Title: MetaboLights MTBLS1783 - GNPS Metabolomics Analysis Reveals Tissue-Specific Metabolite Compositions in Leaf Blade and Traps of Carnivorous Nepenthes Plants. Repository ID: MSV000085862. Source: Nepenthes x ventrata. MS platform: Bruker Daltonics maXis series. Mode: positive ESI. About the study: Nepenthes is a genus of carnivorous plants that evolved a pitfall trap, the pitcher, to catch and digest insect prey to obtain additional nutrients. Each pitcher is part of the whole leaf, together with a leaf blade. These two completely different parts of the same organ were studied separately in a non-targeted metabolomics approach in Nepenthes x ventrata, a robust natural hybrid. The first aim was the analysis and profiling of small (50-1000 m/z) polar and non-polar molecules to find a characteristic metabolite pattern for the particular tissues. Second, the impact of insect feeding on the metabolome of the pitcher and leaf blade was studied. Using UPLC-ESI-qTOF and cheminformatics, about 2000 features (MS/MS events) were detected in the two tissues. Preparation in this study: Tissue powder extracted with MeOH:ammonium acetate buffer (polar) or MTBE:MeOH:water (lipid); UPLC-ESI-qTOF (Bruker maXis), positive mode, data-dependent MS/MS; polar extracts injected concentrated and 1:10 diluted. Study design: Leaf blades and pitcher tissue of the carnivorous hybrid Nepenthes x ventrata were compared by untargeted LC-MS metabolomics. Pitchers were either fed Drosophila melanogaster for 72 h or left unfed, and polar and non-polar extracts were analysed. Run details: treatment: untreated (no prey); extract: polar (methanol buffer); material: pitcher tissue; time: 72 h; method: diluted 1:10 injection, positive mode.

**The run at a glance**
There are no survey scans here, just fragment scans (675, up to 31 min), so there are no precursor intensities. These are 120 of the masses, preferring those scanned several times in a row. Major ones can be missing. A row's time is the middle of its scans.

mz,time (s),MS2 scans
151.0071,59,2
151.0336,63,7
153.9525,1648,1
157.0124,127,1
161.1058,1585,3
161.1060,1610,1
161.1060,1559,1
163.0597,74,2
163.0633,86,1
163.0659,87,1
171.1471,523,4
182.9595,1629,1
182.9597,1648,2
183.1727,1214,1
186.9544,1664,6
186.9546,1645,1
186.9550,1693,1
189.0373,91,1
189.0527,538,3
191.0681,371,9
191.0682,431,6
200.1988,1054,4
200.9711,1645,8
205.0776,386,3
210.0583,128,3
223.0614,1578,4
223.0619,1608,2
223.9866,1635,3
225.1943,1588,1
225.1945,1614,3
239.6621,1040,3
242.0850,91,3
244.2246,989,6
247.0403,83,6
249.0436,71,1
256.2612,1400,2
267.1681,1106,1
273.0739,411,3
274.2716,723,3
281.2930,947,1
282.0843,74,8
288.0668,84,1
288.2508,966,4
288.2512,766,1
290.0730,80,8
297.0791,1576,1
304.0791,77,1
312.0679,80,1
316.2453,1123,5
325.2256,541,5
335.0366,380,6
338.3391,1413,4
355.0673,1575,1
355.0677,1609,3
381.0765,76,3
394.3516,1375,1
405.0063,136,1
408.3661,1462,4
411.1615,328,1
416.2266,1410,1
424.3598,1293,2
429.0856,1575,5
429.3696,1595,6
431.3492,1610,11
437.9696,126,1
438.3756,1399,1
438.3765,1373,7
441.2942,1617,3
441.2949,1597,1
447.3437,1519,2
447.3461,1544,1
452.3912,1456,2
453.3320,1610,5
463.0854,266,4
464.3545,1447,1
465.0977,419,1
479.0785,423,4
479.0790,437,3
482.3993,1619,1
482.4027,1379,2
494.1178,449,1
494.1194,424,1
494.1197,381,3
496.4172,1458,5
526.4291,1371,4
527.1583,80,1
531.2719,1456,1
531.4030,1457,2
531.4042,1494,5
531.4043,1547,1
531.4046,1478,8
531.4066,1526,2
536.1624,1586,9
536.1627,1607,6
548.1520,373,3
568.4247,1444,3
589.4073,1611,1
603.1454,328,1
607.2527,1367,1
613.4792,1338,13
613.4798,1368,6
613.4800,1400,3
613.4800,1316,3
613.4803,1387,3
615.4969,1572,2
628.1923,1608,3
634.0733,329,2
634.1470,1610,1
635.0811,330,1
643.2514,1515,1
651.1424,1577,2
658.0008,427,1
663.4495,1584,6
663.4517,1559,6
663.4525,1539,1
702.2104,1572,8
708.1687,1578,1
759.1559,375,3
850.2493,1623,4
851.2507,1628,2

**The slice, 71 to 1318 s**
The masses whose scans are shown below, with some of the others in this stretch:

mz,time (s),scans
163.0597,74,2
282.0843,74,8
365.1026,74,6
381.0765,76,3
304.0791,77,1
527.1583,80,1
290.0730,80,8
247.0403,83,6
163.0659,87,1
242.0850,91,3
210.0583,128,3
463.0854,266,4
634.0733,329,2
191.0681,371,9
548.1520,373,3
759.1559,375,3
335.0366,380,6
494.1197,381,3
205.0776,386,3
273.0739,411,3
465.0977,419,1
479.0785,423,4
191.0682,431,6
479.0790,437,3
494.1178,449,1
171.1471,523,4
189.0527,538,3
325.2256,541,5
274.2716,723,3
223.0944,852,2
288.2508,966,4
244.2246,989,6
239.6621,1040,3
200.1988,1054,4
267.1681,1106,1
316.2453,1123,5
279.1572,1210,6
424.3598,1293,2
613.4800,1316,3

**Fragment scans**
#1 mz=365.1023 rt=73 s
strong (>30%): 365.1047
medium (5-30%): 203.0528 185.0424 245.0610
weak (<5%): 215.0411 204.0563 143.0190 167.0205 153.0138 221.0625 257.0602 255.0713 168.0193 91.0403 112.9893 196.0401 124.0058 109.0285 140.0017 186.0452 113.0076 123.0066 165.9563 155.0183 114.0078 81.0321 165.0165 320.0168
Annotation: Ion formula probably C12H22NaO11+. (p = 0.84). Likely class: Organooxygen compounds.
Fragment ions:
- 365.1047: C12H22NaO11+ precursor
- 255.0713: C8H15O9+
- 245.0610: C8H14NaO7+
- 221.0625: C6H14NaO7+
- 203.0528: C6H12NaO6+
- 185.0424: C6H10NaO5+
- 109.0285: C6H5O2+

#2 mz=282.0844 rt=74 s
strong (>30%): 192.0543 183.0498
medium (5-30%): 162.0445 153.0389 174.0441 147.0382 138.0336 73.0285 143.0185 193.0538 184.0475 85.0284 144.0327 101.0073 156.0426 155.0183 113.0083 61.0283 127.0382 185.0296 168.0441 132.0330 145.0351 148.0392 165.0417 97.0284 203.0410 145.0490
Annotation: Small ions: 85.0284 C4H5O2+, 73.0285 C3H5O2+, 61.0283 C2H5O2+.

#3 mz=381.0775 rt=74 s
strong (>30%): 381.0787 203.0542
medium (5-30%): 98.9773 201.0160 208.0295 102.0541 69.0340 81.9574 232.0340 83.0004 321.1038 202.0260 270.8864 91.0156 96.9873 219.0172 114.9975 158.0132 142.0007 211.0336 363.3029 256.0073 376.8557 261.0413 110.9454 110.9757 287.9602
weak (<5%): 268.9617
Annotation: Ion formula probably C15H18NaO10+. A better scan would help confirm this.

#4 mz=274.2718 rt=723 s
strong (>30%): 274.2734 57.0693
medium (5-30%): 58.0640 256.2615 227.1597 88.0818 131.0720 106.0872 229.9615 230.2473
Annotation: [M+H]+ of C16H35NO2; a weak lead is Lauryldiethanolamine, CCCCCCCCCCCCN(CCO)CCO or something close to it. (p = 0.64).
Fragment ions:
- 274.2734: C16H36NO2+ precursor
- 256.2615: C16H34NO+ (loss of H2O)
- 230.2473: C14H32NO+ (loss of C2H4O)
- 106.0872: C4H12NO2+
- 58.0640: C3H8N+
- 57.0693: C4H9+

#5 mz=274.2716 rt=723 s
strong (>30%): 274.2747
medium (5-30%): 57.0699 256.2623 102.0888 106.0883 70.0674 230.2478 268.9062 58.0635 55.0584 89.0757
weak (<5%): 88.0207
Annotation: [M+H]+ of C16H35NO2; a weak lead is Lauryldiethanolamine, CCCCCCCCCCCCN(CCO)CCO or something close to it.

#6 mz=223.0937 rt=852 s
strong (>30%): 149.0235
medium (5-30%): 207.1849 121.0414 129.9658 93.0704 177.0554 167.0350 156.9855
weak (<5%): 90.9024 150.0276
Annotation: Tentatively Diethyl phthalate, CCOC(=O)c1ccccc1C(=O)OCC (C12H14O4, [M+H]+). A better scan would help confirm this. (p = 0.68).
Fragment ions:
- 177.0554: C10H9O3+ (loss of C2H6O)
- 149.0235: C8H5O3+ (loss of C4H10O)
- 93.0704: C7H9+
Candidates for C12H14O4 [M+H]+, with the chance of each:
- Diethyl phthalate, CCOC(=O)c1ccccc1C(=O)OCC 0.68
- none of these 0.32

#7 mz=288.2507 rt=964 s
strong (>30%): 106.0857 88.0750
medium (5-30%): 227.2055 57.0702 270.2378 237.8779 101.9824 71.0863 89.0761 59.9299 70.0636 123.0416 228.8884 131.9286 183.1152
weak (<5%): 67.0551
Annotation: [M+H]+ of C16H33NO3; a weak lead is Lauryl diethanolamide, CCCCCCCCCCCC(=O)N(CCO)CCO or something close to it. (p = 0.61). Likely class: Fatty Acyls. A better scan would help confirm this.
Fragment ions:
- 106.0857: C4H12NO2+
- 88.0750: C4H10NO+
- 71.0863: C5H11+
- 67.0551: C5H7+
- 57.0702: C4H9+

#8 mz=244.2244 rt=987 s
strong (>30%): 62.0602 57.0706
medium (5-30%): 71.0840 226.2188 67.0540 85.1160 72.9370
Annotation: Likely N-lauroylethanolamine, CCCCCCCCCCCC(=O)NCCO or a close isomer (C14H29NO2, [M+H]+). (p = 0.90). Likely class: Organonitrogen compounds.
Fragment ions:
- 67.0540: C5H7+
- 62.0602: C2H8NO+
- 57.0706: C4H9+

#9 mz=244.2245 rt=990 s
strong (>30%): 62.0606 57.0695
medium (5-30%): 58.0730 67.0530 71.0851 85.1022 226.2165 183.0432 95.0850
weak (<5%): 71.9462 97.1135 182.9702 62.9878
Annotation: Likely N-lauroylethanolamine, CCCCCCCCCCCC(=O)NCCO or a close isomer (C14H29NO2, [M+H]+). (p = 0.89). Likely class: Organonitrogen compounds.
Fragment ions:
- 226.2165: C14H28NO+ (loss of H2O)
- 95.0850: C7H11+
- 85.1022: C6H13+
- 71.0851: C5H11+
- 67.0530: C5H7+
- 62.0606: C2H8NO+
- 57.0695: C4H9+

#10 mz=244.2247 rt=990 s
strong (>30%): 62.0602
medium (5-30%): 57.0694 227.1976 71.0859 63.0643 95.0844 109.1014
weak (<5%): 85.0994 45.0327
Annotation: Likely N-lauroylethanolamine, CCCCCCCCCCCC(=O)NCCO or a close isomer (C14H29NO2, [M+H]+). (p = 0.88). Likely class: Organonitrogen compounds.
Fragment ions:
- 109.1014: C8H13+
- 95.0844: C7H11+
- 71.0859: C5H11+
- 62.0602: C2H8NO+
- 57.0694: C4H9+
- 45.0327: C2H5O+
Candidates for C14H29NO2 [M+H]+, with the chance of each:
- N-lauroylethanolamine, CCCCCCCCCCCC(=O)NCCO 0.49
- none of these 0.51

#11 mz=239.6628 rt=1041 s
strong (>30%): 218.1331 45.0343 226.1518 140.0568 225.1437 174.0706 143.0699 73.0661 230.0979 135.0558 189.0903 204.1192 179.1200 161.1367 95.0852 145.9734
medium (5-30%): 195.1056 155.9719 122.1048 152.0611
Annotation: No annotation.

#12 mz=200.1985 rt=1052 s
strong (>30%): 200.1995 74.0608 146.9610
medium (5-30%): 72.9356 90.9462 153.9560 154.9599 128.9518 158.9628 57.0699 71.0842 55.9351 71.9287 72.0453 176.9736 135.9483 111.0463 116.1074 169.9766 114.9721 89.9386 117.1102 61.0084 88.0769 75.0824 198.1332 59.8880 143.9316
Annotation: Ion formula probably C12H26NO+. A better scan would help confirm this. Some main peaks are unassigned, so the spectrum may be mixed.

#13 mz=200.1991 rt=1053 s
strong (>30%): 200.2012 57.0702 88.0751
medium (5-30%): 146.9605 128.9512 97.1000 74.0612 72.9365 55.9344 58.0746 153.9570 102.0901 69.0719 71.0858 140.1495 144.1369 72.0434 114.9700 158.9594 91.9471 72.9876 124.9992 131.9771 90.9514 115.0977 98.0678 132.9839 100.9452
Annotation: Ion C12H26NO+, likely [M+H]+ of C12H25NO; structure open.

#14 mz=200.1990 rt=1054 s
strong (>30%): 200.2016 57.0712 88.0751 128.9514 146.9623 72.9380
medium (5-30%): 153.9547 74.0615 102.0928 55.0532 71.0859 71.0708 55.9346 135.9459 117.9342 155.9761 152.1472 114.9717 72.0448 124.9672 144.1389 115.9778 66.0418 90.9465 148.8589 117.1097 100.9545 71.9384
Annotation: Ion formula probably C12H26NO+. A better scan would help confirm this.

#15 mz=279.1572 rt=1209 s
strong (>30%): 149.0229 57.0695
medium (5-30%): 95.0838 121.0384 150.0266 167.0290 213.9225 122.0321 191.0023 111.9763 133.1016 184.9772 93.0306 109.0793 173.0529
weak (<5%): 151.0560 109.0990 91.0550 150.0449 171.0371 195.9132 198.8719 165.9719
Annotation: Ion C16H23O4+, likely [M+H]+ of C16H22O4; structure open. (p = 0.89). Likely class: Benzene and substituted derivatives. A better scan would help confirm this.
Fragment ions:
- 149.0229: C8H5O3+
- 133.1016: C10H13+
- 91.0550: C7H7+
- 57.0695: C4H9+
Candidates for C16H22O4 [M+H]+, with the chance of each:
- Diisobutyl phthalate, CC(C)COC(=O)c1ccccc1C(=O)OCC(C)C 0.14
- Butyl isobutyl phthalate, CCCCOC(=O)c1ccccc1C(=O)OCC(C)C 0.07
- O=C1CCC2(CC1)OOC1(O2)C2CC3CC(C2)CC1C3 0.07
- Octyl hydrogen phthalate, CCCCCCCCOC(=O)c1ccccc1C(=O)O 0.06
- Dibutyl phthalate, CCCCOC(=O)c1ccccc1C(=O)OCCCC 0.05
- none of these 0.61

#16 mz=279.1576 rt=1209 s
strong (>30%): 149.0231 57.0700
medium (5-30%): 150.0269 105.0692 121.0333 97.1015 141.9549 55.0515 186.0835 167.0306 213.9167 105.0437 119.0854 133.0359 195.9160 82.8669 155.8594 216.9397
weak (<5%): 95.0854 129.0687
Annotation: Ion C16H23O4+, likely [M+H]+ of C16H22O4; structure open. (p = 0.86). Likely class: Benzene and substituted derivatives. A better scan would help confirm this.
Fragment ions:
- 149.0231: C8H5O3+
- 129.0687: C10H9+
- 119.0854: C9H11+
- 105.0692: C8H9+
- 97.1015: C7H13+
- 95.0854: C7H11+
- 57.0700: C4H9+
Candidates for C16H22O4 [M+H]+, with the chance of each:
- Dibutyl phthalate, CCCCOC(=O)c1ccccc1C(=O)OCCCC 0.24
- Diisobutyl phthalate, CC(C)COC(=O)c1ccccc1C(=O)OCC(C)C 0.08
- Octyl hydrogen phthalate, CCCCCCCCOC(=O)c1ccccc1C(=O)O 0.03
- none of these 0.65

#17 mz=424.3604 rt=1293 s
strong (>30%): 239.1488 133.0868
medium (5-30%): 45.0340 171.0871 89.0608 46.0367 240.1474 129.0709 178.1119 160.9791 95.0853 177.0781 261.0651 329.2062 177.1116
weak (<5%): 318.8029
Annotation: [M+NH4]+ of C22H46O6; a weak lead is Laureth-5, CCCCCCCCCCCCOCCOCCOCCOCCOCCO or something close to it. A better scan would help confirm this. (p = 0.69).
Fragment ions:
- 239.1488: C10H23O6+
- 129.0709: C10H9+
- 95.0853: C7H11+
- 45.0340: C2H5O+
Candidates for C22H46O6 [M+NH4]+, with the chance of each:
- Laureth-5, CCCCCCCCCCCCOCCOCCOCCOCCOCCO 0.38
- none of these 0.62

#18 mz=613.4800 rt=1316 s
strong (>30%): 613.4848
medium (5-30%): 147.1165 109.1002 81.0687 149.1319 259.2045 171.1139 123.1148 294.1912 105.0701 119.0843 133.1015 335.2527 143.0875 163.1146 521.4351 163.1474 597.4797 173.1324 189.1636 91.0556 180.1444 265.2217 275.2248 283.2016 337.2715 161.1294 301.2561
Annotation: Ion formula probably C39H65O5+.
Fragment ions:
- 613.4848: C39H65O5+ precursor
- 521.4351: C36H57O2+ (loss of C3H8O3)
- 337.2715: C21H37O3+
- 259.2045: C18H27O+
- 189.1636: C14H21+
- 173.1324: C13H17+
- 163.1474: C12H19+
- 149.1319: C11H17+
- 147.1165: C11H15+
- 133.1015: C10H13+
- 119.0843: C9H11+
- 109.1002: C8H13+
- 105.0701: C8H9+
- 81.0687: C6H9+

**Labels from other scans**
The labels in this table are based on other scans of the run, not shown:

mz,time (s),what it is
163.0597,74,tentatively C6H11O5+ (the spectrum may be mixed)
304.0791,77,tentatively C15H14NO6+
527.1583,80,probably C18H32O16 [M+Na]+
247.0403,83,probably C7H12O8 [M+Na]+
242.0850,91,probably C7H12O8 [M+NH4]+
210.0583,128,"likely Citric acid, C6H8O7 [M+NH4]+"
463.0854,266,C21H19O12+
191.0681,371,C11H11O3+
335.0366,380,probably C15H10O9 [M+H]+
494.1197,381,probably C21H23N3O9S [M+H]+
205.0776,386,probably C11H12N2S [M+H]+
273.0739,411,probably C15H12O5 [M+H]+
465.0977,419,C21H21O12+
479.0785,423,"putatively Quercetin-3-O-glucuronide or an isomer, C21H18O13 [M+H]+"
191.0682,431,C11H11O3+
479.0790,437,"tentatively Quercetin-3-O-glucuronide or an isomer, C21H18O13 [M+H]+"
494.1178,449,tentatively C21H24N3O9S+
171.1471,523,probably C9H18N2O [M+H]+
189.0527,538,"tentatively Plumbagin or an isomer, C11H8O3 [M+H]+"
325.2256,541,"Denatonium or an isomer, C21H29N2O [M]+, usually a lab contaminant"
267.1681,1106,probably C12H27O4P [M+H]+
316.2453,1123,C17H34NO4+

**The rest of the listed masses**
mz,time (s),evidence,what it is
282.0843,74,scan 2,not assigned
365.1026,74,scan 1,tentatively C12H22NaO11+
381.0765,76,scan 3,tentatively C15H18NaO10+
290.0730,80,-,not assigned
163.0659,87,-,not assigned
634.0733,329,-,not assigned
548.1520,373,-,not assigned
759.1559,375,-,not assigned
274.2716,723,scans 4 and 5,"tentatively Lauryldiethanolamine or an isomer, C16H35NO2 [M+H]+, usually a lab contaminant"
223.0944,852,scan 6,"tentatively Diethyl phthalate, C12H14O4 [M+H]+, usually a lab contaminant"
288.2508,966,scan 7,"tentatively Lauryl diethanolamide or an isomer, C16H33NO3 [M+H]+, usually a lab contaminant"
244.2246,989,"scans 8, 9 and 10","likely N-lauroylethanolamine or an isomer, C14H29NO2 [M+H]+"
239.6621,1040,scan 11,not assigned
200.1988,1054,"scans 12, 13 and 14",probably C12H25NO [M+H]+
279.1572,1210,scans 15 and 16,probably C16H22O4 [M+H]+
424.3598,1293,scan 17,"tentatively Laureth-5 or an isomer, C22H46O6 [M+NH4]+, usually a lab contaminant"
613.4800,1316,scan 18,tentatively C39H65O5+